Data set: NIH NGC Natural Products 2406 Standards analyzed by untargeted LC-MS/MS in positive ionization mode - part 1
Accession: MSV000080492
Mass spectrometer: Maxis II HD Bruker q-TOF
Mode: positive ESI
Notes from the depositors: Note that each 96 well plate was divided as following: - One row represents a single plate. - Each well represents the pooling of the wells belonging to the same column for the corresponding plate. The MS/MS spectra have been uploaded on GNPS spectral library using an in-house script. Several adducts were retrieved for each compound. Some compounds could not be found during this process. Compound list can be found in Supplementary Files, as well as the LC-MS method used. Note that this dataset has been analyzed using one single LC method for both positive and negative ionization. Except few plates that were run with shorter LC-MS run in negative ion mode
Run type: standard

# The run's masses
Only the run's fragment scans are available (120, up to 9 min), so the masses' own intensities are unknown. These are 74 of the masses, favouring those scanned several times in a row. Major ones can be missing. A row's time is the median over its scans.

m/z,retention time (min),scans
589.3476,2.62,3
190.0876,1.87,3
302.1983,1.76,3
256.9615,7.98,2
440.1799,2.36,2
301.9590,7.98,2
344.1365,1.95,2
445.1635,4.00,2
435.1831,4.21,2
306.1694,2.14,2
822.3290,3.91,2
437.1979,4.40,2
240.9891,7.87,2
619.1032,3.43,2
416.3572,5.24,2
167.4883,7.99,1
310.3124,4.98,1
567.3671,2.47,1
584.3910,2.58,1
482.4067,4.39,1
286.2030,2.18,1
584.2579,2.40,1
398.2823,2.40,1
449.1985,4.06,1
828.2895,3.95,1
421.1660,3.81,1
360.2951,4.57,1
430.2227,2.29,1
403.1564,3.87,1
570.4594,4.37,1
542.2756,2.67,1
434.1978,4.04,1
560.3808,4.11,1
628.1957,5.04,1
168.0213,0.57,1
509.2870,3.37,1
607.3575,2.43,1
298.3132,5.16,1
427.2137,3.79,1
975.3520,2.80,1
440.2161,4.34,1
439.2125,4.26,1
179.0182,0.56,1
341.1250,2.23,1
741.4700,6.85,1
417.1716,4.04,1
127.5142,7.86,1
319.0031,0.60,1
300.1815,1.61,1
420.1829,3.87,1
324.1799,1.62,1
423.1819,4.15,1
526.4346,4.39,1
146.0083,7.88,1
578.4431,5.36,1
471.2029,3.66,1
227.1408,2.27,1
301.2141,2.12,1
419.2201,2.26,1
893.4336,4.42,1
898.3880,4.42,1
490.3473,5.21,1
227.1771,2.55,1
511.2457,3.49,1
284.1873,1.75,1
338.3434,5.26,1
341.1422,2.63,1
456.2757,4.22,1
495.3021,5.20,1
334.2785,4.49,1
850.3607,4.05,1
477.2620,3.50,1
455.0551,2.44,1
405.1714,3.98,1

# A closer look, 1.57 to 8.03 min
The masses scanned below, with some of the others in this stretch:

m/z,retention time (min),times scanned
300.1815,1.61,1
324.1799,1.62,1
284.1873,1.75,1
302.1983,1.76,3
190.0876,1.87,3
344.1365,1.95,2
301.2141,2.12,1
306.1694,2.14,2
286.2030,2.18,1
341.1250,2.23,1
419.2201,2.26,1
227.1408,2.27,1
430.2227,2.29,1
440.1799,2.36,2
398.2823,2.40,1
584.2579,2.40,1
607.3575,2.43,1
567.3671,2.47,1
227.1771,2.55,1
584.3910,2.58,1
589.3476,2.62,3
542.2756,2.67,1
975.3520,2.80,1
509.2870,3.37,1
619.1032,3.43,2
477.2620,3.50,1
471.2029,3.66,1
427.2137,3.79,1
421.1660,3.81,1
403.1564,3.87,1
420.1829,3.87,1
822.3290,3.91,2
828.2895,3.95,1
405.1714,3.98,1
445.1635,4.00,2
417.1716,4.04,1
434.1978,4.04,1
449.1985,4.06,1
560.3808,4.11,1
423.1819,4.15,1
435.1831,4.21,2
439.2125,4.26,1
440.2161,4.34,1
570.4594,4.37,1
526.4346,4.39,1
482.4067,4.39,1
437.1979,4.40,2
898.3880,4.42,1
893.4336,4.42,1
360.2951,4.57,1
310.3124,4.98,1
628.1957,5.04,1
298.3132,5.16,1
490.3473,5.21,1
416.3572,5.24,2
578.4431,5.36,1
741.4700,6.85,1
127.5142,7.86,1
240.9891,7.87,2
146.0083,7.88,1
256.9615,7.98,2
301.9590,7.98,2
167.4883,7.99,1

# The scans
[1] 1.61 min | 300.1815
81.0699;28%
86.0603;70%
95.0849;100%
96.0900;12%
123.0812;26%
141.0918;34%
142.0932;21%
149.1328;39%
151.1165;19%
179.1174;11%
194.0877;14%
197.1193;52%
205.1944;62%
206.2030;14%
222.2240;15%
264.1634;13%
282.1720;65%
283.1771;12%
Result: Ion formula C15H26NO5+; adduct and structure open. Estimated probability 0.94.
Peak formulas, by exact mass: 282.1720 = C15H24NO4+ loss of H2O; 149.1328 = C11H17+; 141.0918 = C8H13O2+; 123.0812 = C8H11O+; 95.0849 = C7H11+; 86.0603 = C4H8NO+; 81.0699 = C6H9+

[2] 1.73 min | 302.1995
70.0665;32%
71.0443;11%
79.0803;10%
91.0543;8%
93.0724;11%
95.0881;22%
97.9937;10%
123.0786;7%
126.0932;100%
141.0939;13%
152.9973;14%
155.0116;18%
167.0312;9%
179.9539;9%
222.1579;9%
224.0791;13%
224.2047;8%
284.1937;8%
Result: Tentative composition C15H28NO5+. A better scan would help confirm this. Estimated probability 0.80.
Peak formulas, by exact mass: 126.0932 = C7H12NO+; 123.0786 = C8H11O+; 91.0543 = C7H7+; 70.0665 = C4H8N+

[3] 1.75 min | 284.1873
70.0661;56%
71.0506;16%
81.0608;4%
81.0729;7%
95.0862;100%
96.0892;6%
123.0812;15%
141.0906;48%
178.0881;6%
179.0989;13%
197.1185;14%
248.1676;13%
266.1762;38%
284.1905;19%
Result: Ion formula C15H26NO4+; adduct and structure open. Estimated probability 0.98.
Peak formulas, by exact mass: 266.1762 = C15H24NO3+ loss of H2O; 197.1185 = C11H17O3+ loss of C4H9NO; 141.0906 = C8H13O2+; 123.0812 = C8H11O+; 95.0862 = C7H11+; 71.0506 = C4H7O+; 70.0661 = C4H8N+

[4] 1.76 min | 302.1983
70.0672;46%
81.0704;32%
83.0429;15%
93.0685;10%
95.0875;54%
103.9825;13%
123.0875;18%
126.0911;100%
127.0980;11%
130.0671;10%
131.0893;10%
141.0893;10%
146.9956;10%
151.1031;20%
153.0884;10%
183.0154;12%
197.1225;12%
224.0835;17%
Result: Tentative composition C15H28NO5+. A better scan would help confirm this. Some main peaks are unassigned, so the spectrum may be mixed.

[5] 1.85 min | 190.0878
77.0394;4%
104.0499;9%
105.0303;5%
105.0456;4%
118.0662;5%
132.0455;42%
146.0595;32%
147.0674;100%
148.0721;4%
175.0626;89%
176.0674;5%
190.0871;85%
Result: C11H12NO2+; most likely C11H11NO2 as [M+H]+. No structure assigned. Estimated probability 0.93.
Peak formulas, by exact mass: 190.0871 = precursor; 146.0595 = C9H8NO+ loss of C2H4O; 132.0455 = C8H6NO+ loss of C3H6O; 118.0662 = C8H8N+ loss of C3H4O2; 104.0499 = C7H6N+ loss of C4H6O2; 77.0394 = C6H5+

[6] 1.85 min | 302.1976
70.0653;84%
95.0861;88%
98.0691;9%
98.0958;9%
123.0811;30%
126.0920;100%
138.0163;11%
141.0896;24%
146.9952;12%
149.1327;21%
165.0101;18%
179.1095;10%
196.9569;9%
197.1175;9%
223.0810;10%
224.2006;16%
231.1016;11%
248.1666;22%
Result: Tentative composition C15H28NO5+. Estimated probability 0.87.
Peak formulas, by exact mass: 248.1666 = C15H22NO2+ loss of 3 H2O; 224.2006 = C14H26NO+ loss of CH2O4; 197.1175 = C11H17O3+; 149.1327 = C11H17+; 141.0896 = C8H13O2+; 126.0920 = C7H12NO+; 123.0811 = C8H11O+; 98.0958 = C6H12N+; 95.0861 = C7H11+; 70.0653 = C4H8N+

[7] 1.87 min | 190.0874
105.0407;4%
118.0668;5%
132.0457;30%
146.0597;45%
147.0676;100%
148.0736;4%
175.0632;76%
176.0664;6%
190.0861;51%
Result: C11H12NO2+; most likely C11H11NO2 as [M+H]+. No structure assigned. Estimated probability 0.94.
Peak formulas, by exact mass: 190.0861 = precursor; 146.0597 = C9H8NO+ loss of C2H4O; 132.0457 = C8H6NO+ loss of C3H6O; 118.0668 = C8H8N+ loss of C3H4O2

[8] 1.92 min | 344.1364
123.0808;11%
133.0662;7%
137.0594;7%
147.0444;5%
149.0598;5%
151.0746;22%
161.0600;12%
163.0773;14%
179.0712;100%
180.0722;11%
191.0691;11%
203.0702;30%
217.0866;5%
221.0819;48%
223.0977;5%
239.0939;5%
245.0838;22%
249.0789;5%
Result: [M+NH4]+ of C15H18O8; best candidate, uncertain: COc1cc(O)c(CCC(=O)O)cc1C1OC(=O)C(C)(O)C1O. Estimated probability 0.63.
Peak formulas, by exact mass: 245.0838 = C14H13O4+; 239.0939 = C12H15O5+; 223.0977 = C12H15O4+; 221.0819 = C12H13O4+; 217.0866 = C13H13O3+; 203.0702 = C12H11O3+; 191.0691 = C11H11O3+; 179.0712 = C10H11O3+; 163.0773 = C10H11O2+; 161.0600 = C10H9O2+; 151.0746 = C9H11O2+; 149.0598 = C9H9O2+; 147.0444 = C9H7O2+; 137.0594 = C8H9O2+; 133.0662 = C9H9O+; 123.0808 = C8H11O+
Possible structures for C15H18O8 [M+NH4]+ (probability): COc1cc(O)c(CCC(=O)O)cc1C1OC(=O)C(C)(O)C1O (63%); not listed (37%)

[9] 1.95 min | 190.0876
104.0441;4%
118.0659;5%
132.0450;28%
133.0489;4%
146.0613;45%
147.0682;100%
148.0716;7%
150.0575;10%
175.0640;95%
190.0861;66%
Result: C11H12NO2+; most likely C11H11NO2 as [M+H]+. No structure assigned. Estimated probability 0.93.
Peak formulas, by exact mass: 190.0861 = precursor; 146.0613 = C9H8NO+ loss of C2H4O; 132.0450 = C8H6NO+ loss of C3H6O; 118.0659 = C8H8N+ loss of C3H4O2

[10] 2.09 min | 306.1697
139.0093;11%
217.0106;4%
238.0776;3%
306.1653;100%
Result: Ion formula C15H25NNaO4+; adduct and structure open. Another ion of the same compound would help confirm this.

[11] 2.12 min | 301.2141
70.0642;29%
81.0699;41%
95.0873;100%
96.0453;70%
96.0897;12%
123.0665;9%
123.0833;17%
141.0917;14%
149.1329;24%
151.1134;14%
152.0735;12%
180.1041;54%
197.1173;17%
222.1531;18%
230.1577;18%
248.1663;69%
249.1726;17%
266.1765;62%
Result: Ion formula C15H29N2O4+; adduct and structure open. Estimated probability 0.97.
Peak formulas, by exact mass: 266.1765 = C15H24NO3+ loss of H2O + NH3; 248.1663 = C15H22NO2+ loss of 2 H2O + NH3; 197.1173 = C11H17O3+; 151.1134 = C10H15O+; 149.1329 = C11H17+; 141.0917 = C8H13O2+; 123.0665 = C4H11O4+; 96.0453 = C5H6NO+; 95.0873 = C7H11+; 81.0699 = C6H9+; 70.0642 = C4H8N+

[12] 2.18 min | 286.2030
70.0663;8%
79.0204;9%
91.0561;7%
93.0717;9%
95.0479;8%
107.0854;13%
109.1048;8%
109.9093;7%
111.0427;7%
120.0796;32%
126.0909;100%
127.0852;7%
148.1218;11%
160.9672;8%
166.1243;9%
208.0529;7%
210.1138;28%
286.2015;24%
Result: Tentative composition C15H28NO4+. Estimated probability 0.52.
Peak formulas, by exact mass: 286.2015 = precursor; 166.1243 = C10H16NO+; 126.0909 = C7H12NO+; 120.0796 = C8H10N+; 111.0427 = C6H7O2+; 107.0854 = C8H11+; 95.0479 = C6H7O+; 93.0717 = C7H9+; 91.0561 = C7H7+; 70.0663 = C4H8N+

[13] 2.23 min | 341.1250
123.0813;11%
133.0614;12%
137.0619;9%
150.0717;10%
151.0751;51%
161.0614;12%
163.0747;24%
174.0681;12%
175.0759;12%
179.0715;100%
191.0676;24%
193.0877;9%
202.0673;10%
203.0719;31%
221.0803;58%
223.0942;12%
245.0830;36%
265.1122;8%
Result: C16H21O8+; most likely C16H20O8 as [M+H]+. No structure assigned. Estimated probability 0.77.
Peak formulas, by exact mass: 245.0830 = C14H13O4+; 223.0942 = C12H15O4+; 221.0803 = C12H13O4+; 203.0719 = C12H11O3+; 193.0877 = C11H13O3+; 179.0715 = C10H11O3+; 175.0759 = C11H11O2+; 163.0747 = C10H11O2+; 161.0614 = C10H9O2+; 151.0751 = C9H11O2+; 123.0813 = C8H11O+

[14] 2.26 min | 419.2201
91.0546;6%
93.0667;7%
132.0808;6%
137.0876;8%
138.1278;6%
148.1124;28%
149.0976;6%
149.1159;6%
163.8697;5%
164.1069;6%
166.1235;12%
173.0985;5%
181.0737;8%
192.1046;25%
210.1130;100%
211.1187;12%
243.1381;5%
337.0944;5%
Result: Tentative composition C22H31N2O6+. Another ion of the same compound would help confirm this. Estimated probability 0.76.
Peak formulas, by exact mass: 243.1381 = C16H19O2+; 210.1130 = C11H16NO3+; 166.1235 = C10H16NO+; 164.1069 = C10H14NO+; 149.0976 = C10H13O+; 148.1124 = C10H14N+; 138.1278 = C9H16N+; 132.0808 = C9H10N+; 93.0667 = C2H9N2O2+; 91.0546 = C7H7+

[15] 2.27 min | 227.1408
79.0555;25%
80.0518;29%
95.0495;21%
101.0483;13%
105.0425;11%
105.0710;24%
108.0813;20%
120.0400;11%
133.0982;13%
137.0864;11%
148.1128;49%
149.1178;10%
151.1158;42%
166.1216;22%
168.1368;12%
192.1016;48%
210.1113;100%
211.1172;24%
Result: Ion formula C11H19N2O3+; adduct and structure open. Estimated probability 0.97.
Peak formulas, by exact mass: 210.1113 = C11H16NO3+ loss of NH3; 192.1016 = C11H14NO2+ loss of H2O + NH3; 168.1368 = C10H18NO+ loss of CHNO2; 166.1216 = C10H16NO+ loss of CH3NO2; 148.1128 = C10H14N+ loss of CH5NO3; 133.0982 = C5H13N2O2+ loss of C6H6O; 108.0813 = C7H10N+; 105.0710 = C8H9+; 95.0495 = C6H7O+; 79.0555 = C6H7+

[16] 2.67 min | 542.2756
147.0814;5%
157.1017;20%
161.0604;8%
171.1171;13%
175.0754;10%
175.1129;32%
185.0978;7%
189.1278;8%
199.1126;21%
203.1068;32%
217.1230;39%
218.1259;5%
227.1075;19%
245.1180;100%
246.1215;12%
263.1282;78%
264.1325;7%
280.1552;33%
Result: Tentative composition C30H40NO8+. Estimated probability 0.58.
Peak formulas, by exact mass: 280.1552 = C15H22NO4+; 263.1282 = C15H19O4+; 245.1180 = C15H17O3+; 227.1075 = C15H15O2+; 217.1230 = C14H17O2+; 203.1068 = C13H15O2+; 199.1126 = C14H15O+; 189.1278 = C13H17O+; 185.0978 = C13H13O+; 175.1129 = C12H15O+; 175.0754 = C11H11O2+; 171.1171 = C13H15+; 161.0604 = C10H9O2+; 157.1017 = C12H13+; 147.0814 = C10H11O+

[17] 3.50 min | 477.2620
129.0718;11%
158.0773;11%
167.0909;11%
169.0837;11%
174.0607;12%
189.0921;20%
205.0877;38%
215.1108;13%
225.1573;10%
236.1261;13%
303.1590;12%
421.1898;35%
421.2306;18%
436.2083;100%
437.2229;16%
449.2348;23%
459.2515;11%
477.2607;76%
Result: Tentative composition C28H38NaO5+. Another ion of the same compound would help confirm this.

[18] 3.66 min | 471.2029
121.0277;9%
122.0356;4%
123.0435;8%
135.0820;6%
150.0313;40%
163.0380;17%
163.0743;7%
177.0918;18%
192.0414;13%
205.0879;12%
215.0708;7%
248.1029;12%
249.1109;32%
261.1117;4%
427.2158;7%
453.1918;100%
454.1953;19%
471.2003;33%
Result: Likely CCCCCc1cc2cc(O)cc(Oc3c(O)cc(O)c(C(=O)O)c3CCCCC)c2c(=O)o1 (C26H30O8, [M+H]+). Estimated probability 0.77.
Peak formulas, by exact mass: 471.2003 = precursor; 453.1918 = C26H29O7+ loss of H2O; 427.2158 = C25H31O6+ loss of CO2; 261.1117 = C15H17O4+; 249.1109 = C14H17O4+ (*Oc1cc(O)cc2cc(CCCCC)oc(=O)c12); 215.0708 = C13H11O3+; 205.0879 = C12H13O3+; 177.0918 = C11H13O2+; 163.0743 = C10H11O2+; 163.0380 = C9H7O3+; 135.0820 = C9H11O+; 123.0435 = C7H7O2+; 121.0277 = C7H5O2+
Possible structures for C26H30O8 [M+H]+ (probability): CCCCCc1cc2cc(O)cc(Oc3c(O)cc(O)c(C(=O)O)c3CCCCC)c2c(=O)o1 (77%); Physodic acid, CCCCCC(=O)Cc1cc(O)cc2c1C(=O)Oc1cc(O)c(C(=O)O)c(CCCCC)c1O2 (6%); not listed (17%)

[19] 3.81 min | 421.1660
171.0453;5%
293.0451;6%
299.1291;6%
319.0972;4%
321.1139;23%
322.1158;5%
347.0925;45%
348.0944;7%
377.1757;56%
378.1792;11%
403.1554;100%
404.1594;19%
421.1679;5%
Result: C25H25O6+; most likely C25H24O6 as [M+H]+. No structure assigned. Estimated probability 0.93.
Peak formulas, by exact mass: 421.1679 = precursor; 403.1554 = C25H23O5+ loss of H2O; 377.1757 = C24H25O4+ loss of CO2; 347.0925 = C21H15O5+ loss of C4H10O; 321.1139 = C20H17O4+; 319.0972 = C20H15O4+; 299.1291 = C18H19O4+; 293.0451 = C17H9O5+; 171.0453 = C11H7O2+

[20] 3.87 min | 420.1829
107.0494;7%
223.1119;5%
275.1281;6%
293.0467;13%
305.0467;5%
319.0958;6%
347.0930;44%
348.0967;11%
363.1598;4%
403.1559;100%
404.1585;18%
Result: Tentative composition C25H26NO5+. Estimated probability 0.52.
Peak formulas, by exact mass: 403.1559 = C25H23O5+ loss of NH3; 363.1598 = C23H23O4+ loss of C2H3NO; 347.0930 = C21H15O5+ loss of C4H11N; 319.0958 = C20H15O4+; 293.0467 = C17H9O5+; 275.1281 = C16H19O4+; 223.1119 = C16H15O+; 107.0494 = C7H7O+

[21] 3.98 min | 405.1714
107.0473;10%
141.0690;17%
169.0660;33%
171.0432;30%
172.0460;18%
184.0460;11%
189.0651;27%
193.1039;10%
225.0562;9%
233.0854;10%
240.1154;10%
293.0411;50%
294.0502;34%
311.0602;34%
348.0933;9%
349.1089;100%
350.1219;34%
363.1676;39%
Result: C25H25O5+; most likely C25H24O5 as [M+H]+. No structure assigned. Estimated probability 0.91.
Peak formulas, by exact mass: 349.1089 = C21H17O5+ loss of C4H8; 293.0411 = C17H9O5+; 225.0562 = C14H9O3+; 171.0432 = C11H7O2+; 169.0660 = C12H9O+; 141.0690 = C11H9+; 107.0473 = C7H7O+

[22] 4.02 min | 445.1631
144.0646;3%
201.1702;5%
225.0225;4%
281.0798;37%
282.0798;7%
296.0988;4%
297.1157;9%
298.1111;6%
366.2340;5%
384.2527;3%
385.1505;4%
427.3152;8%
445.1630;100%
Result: C25H26NaO6+; most likely C25H26O6 as [M+Na]+. No structure assigned. Estimated probability 0.88.
Peak formulas, by exact mass: 445.1630 = precursor; 297.1157 = C18H17O4+

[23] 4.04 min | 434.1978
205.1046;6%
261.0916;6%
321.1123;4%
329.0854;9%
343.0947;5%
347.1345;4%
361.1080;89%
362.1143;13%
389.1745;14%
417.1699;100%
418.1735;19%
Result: Tentative composition C26H28NO5+. A better scan would help confirm this. Estimated probability 0.76.
Peak formulas, by exact mass: 417.1699 = C26H25O5+ loss of NH3; 389.1745 = C25H25O4+ loss of CH3NO; 361.1080 = C22H17O5+ loss of C4H11N; 321.1123 = C20H17O4+; 261.0916 = C18H13O2+

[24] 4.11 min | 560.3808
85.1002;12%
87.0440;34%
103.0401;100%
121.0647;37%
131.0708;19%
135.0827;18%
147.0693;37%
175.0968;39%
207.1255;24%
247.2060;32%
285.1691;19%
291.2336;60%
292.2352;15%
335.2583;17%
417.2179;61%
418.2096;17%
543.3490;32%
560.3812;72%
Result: Ion formula C29H54NO9+; adduct and structure open. Estimated probability 0.97.
Peak formulas, by exact mass: 560.3812 = precursor; 543.3490 = C29H51O9+ loss of NH3; 418.2096 = C19H32NO9+; 335.2583 = C21H35O3+; 291.2336 = C19H31O2+; 285.1691 = C15H25O5+; 247.2060 = C17H27O+; 175.0968 = C8H15O4+; 131.0708 = C6H11O3+; 121.0647 = C8H9O+; 103.0401 = C4H7O3+; 87.0440 = C4H7O2+; 85.1002 = C6H13+

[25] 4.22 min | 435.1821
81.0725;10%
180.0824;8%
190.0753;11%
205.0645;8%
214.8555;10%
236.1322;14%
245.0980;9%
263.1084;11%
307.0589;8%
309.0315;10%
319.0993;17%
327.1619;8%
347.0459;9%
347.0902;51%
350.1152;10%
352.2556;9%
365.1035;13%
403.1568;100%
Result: Tentative composition C26H27O6+. A better scan would help confirm this. Estimated probability 0.74.
Peak formulas, by exact mass: 403.1568 = C25H23O5+ loss of CH4O; 365.1035 = C21H17O6+ loss of C5H10; 347.0902 = C21H15O5+ loss of C5H12O; 327.1619 = C20H23O4+; 319.0993 = C20H15O4+; 307.0589 = C18H11O5+; 263.1084 = C18H15O2+; 245.0980 = C18H13O+; 205.0645 = C15H9O+
Possible structures for C26H26O6 [M+H]+ (probability): Auriculin, COc1ccc(-c2coc3c(CC=C(C)C)c4c(c(O)c3c2=O)C=CC(C)(C)O4)c(O)c1 (6%); COc1cc(O)ccc1-c1coc2c(CC=C(C)C)c3c(c(O)c2c1=O)C=CC(C)(C)O3 (6%); Lonchocarpic acid, COc1c2c(c(CC=C(C)C)c3oc(=O)c(-c4ccc(O)cc4)c(O)c13)OC(C)(C)C=C2 (4%); not listed (84%)

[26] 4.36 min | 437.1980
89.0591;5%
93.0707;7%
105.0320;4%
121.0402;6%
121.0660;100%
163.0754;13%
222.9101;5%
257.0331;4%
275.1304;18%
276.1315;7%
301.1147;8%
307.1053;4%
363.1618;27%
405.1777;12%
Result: Tentative composition C26H29O6+. A better scan would help confirm this. Estimated probability 0.75.
Peak formulas, by exact mass: 363.1618 = C23H23O4+ loss of C3H6O2; 275.1304 = C16H19O4+; 163.0754 = C10H11O2+; 121.0660 = C8H9O+; 105.0320 = C7H5O+; 93.0707 = C7H9+

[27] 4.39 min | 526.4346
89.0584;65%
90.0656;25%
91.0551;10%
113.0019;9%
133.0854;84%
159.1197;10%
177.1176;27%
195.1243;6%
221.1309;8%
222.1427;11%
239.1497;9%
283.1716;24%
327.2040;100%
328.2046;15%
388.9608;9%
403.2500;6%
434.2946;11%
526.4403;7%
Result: C27H60NO8+; most likely C27H56O8 as [M+NH4]+. No structure assigned. Estimated probability 0.94.
Peak formulas, by exact mass: 327.2040 = C14H31O8+; 239.1497 = C10H23O6+; 195.1243 = C8H19O5+; 91.0551 = C7H7+
Possible structures for C27H56O8 [M+NH4]+ (probability): CCCCCCCCCCCCCOCCOCCOCCOCCOCCOCCOCCO (19%); CCCCCCCCCCCC(C)OCCOCCOCCOCCOCCOCCOCCO (in silico) (10%); not listed (71%)

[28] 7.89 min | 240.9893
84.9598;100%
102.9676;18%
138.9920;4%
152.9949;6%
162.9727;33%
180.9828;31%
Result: Reads as inorganic or metal-containing ion. Estimated probability 0.80.

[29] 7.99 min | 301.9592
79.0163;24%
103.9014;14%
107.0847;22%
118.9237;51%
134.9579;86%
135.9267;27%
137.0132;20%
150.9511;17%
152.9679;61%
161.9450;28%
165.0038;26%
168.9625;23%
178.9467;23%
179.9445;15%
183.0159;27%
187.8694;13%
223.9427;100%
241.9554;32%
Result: Reads as inorganic or metal-containing ion. Estimated probability 0.80.

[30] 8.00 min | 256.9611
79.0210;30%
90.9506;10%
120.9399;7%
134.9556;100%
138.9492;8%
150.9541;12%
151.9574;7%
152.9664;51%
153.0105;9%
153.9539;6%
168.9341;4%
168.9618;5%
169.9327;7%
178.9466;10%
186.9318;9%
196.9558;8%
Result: Reads as inorganic or metal-containing ion. Estimated probability 0.80.

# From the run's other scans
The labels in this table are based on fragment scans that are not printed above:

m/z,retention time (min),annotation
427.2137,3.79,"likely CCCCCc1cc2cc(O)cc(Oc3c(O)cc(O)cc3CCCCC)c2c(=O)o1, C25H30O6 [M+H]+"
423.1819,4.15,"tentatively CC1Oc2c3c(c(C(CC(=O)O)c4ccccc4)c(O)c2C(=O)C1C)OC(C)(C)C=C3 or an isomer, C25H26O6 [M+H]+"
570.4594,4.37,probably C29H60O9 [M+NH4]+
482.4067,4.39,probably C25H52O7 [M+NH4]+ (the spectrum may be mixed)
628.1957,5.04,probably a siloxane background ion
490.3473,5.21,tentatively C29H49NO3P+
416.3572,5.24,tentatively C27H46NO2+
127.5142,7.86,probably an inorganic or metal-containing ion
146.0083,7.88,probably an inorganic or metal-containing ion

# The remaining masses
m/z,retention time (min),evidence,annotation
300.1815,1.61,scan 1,C15H26NO5+
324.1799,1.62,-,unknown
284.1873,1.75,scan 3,C15H26NO4+
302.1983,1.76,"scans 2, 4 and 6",tentatively C15H28NO5+
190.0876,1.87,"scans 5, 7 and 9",probably C11H11NO2 [M+H]+
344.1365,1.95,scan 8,"tentatively COc1cc(O)c(CCC(=O)O)cc1C1OC(=O)C(C)(O)C1O, C15H18O8 [M+NH4]+"
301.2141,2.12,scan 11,C15H29N2O4+
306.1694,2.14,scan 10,probably C15H25NNaO4+
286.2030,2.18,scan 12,tentatively C15H28NO4+
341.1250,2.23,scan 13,probably C16H20O8 [M+H]+
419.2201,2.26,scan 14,tentatively C22H31N2O6+
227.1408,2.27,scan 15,C11H19N2O3+
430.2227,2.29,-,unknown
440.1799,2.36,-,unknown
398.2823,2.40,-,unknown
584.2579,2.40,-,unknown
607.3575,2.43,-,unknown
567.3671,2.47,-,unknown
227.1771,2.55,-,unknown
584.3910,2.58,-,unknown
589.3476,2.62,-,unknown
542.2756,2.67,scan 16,tentatively C30H40NO8+
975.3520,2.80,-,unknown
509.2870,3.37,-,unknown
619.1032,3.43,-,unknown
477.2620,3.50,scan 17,tentatively C28H38NaO5+
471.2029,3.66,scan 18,"likely CCCCCc1cc2cc(O)cc(Oc3c(O)cc(O)c(C(=O)O)c3CCCCC)c2c(=O)o1, C26H30O8 [M+H]+"
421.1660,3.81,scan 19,probably C25H24O6 [M+H]+
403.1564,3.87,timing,probably [M+H-H2O]+ of the molecule that gives 421.1660 (C25H24O6)
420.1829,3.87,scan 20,tentatively C25H26NO5+
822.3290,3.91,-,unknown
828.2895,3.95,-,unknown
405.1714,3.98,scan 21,probably C25H24O5 [M+H]+
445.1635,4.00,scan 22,probably C25H26O6 [M+Na]+
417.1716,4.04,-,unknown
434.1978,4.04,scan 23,tentatively C26H28NO5+
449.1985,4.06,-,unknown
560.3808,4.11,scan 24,C29H54NO9+
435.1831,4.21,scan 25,tentatively C26H27O6+
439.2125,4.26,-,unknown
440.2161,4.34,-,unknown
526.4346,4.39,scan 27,probably C27H56O8 [M+NH4]+
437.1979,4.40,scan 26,tentatively C26H29O6+
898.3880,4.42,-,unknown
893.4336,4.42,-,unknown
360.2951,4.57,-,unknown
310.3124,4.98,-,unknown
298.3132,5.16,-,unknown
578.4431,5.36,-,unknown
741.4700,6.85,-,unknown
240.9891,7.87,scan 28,probably an inorganic or metal-containing ion
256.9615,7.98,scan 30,probably an inorganic or metal-containing ion
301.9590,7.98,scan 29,probably an inorganic or metal-containing ion
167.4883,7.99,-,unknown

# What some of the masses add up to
- At 3.81 min, 2 masses probably come from one molecule, C25H24O6: 421.1660 [M+H]+ and 403.1564 [M+H-H2O]+.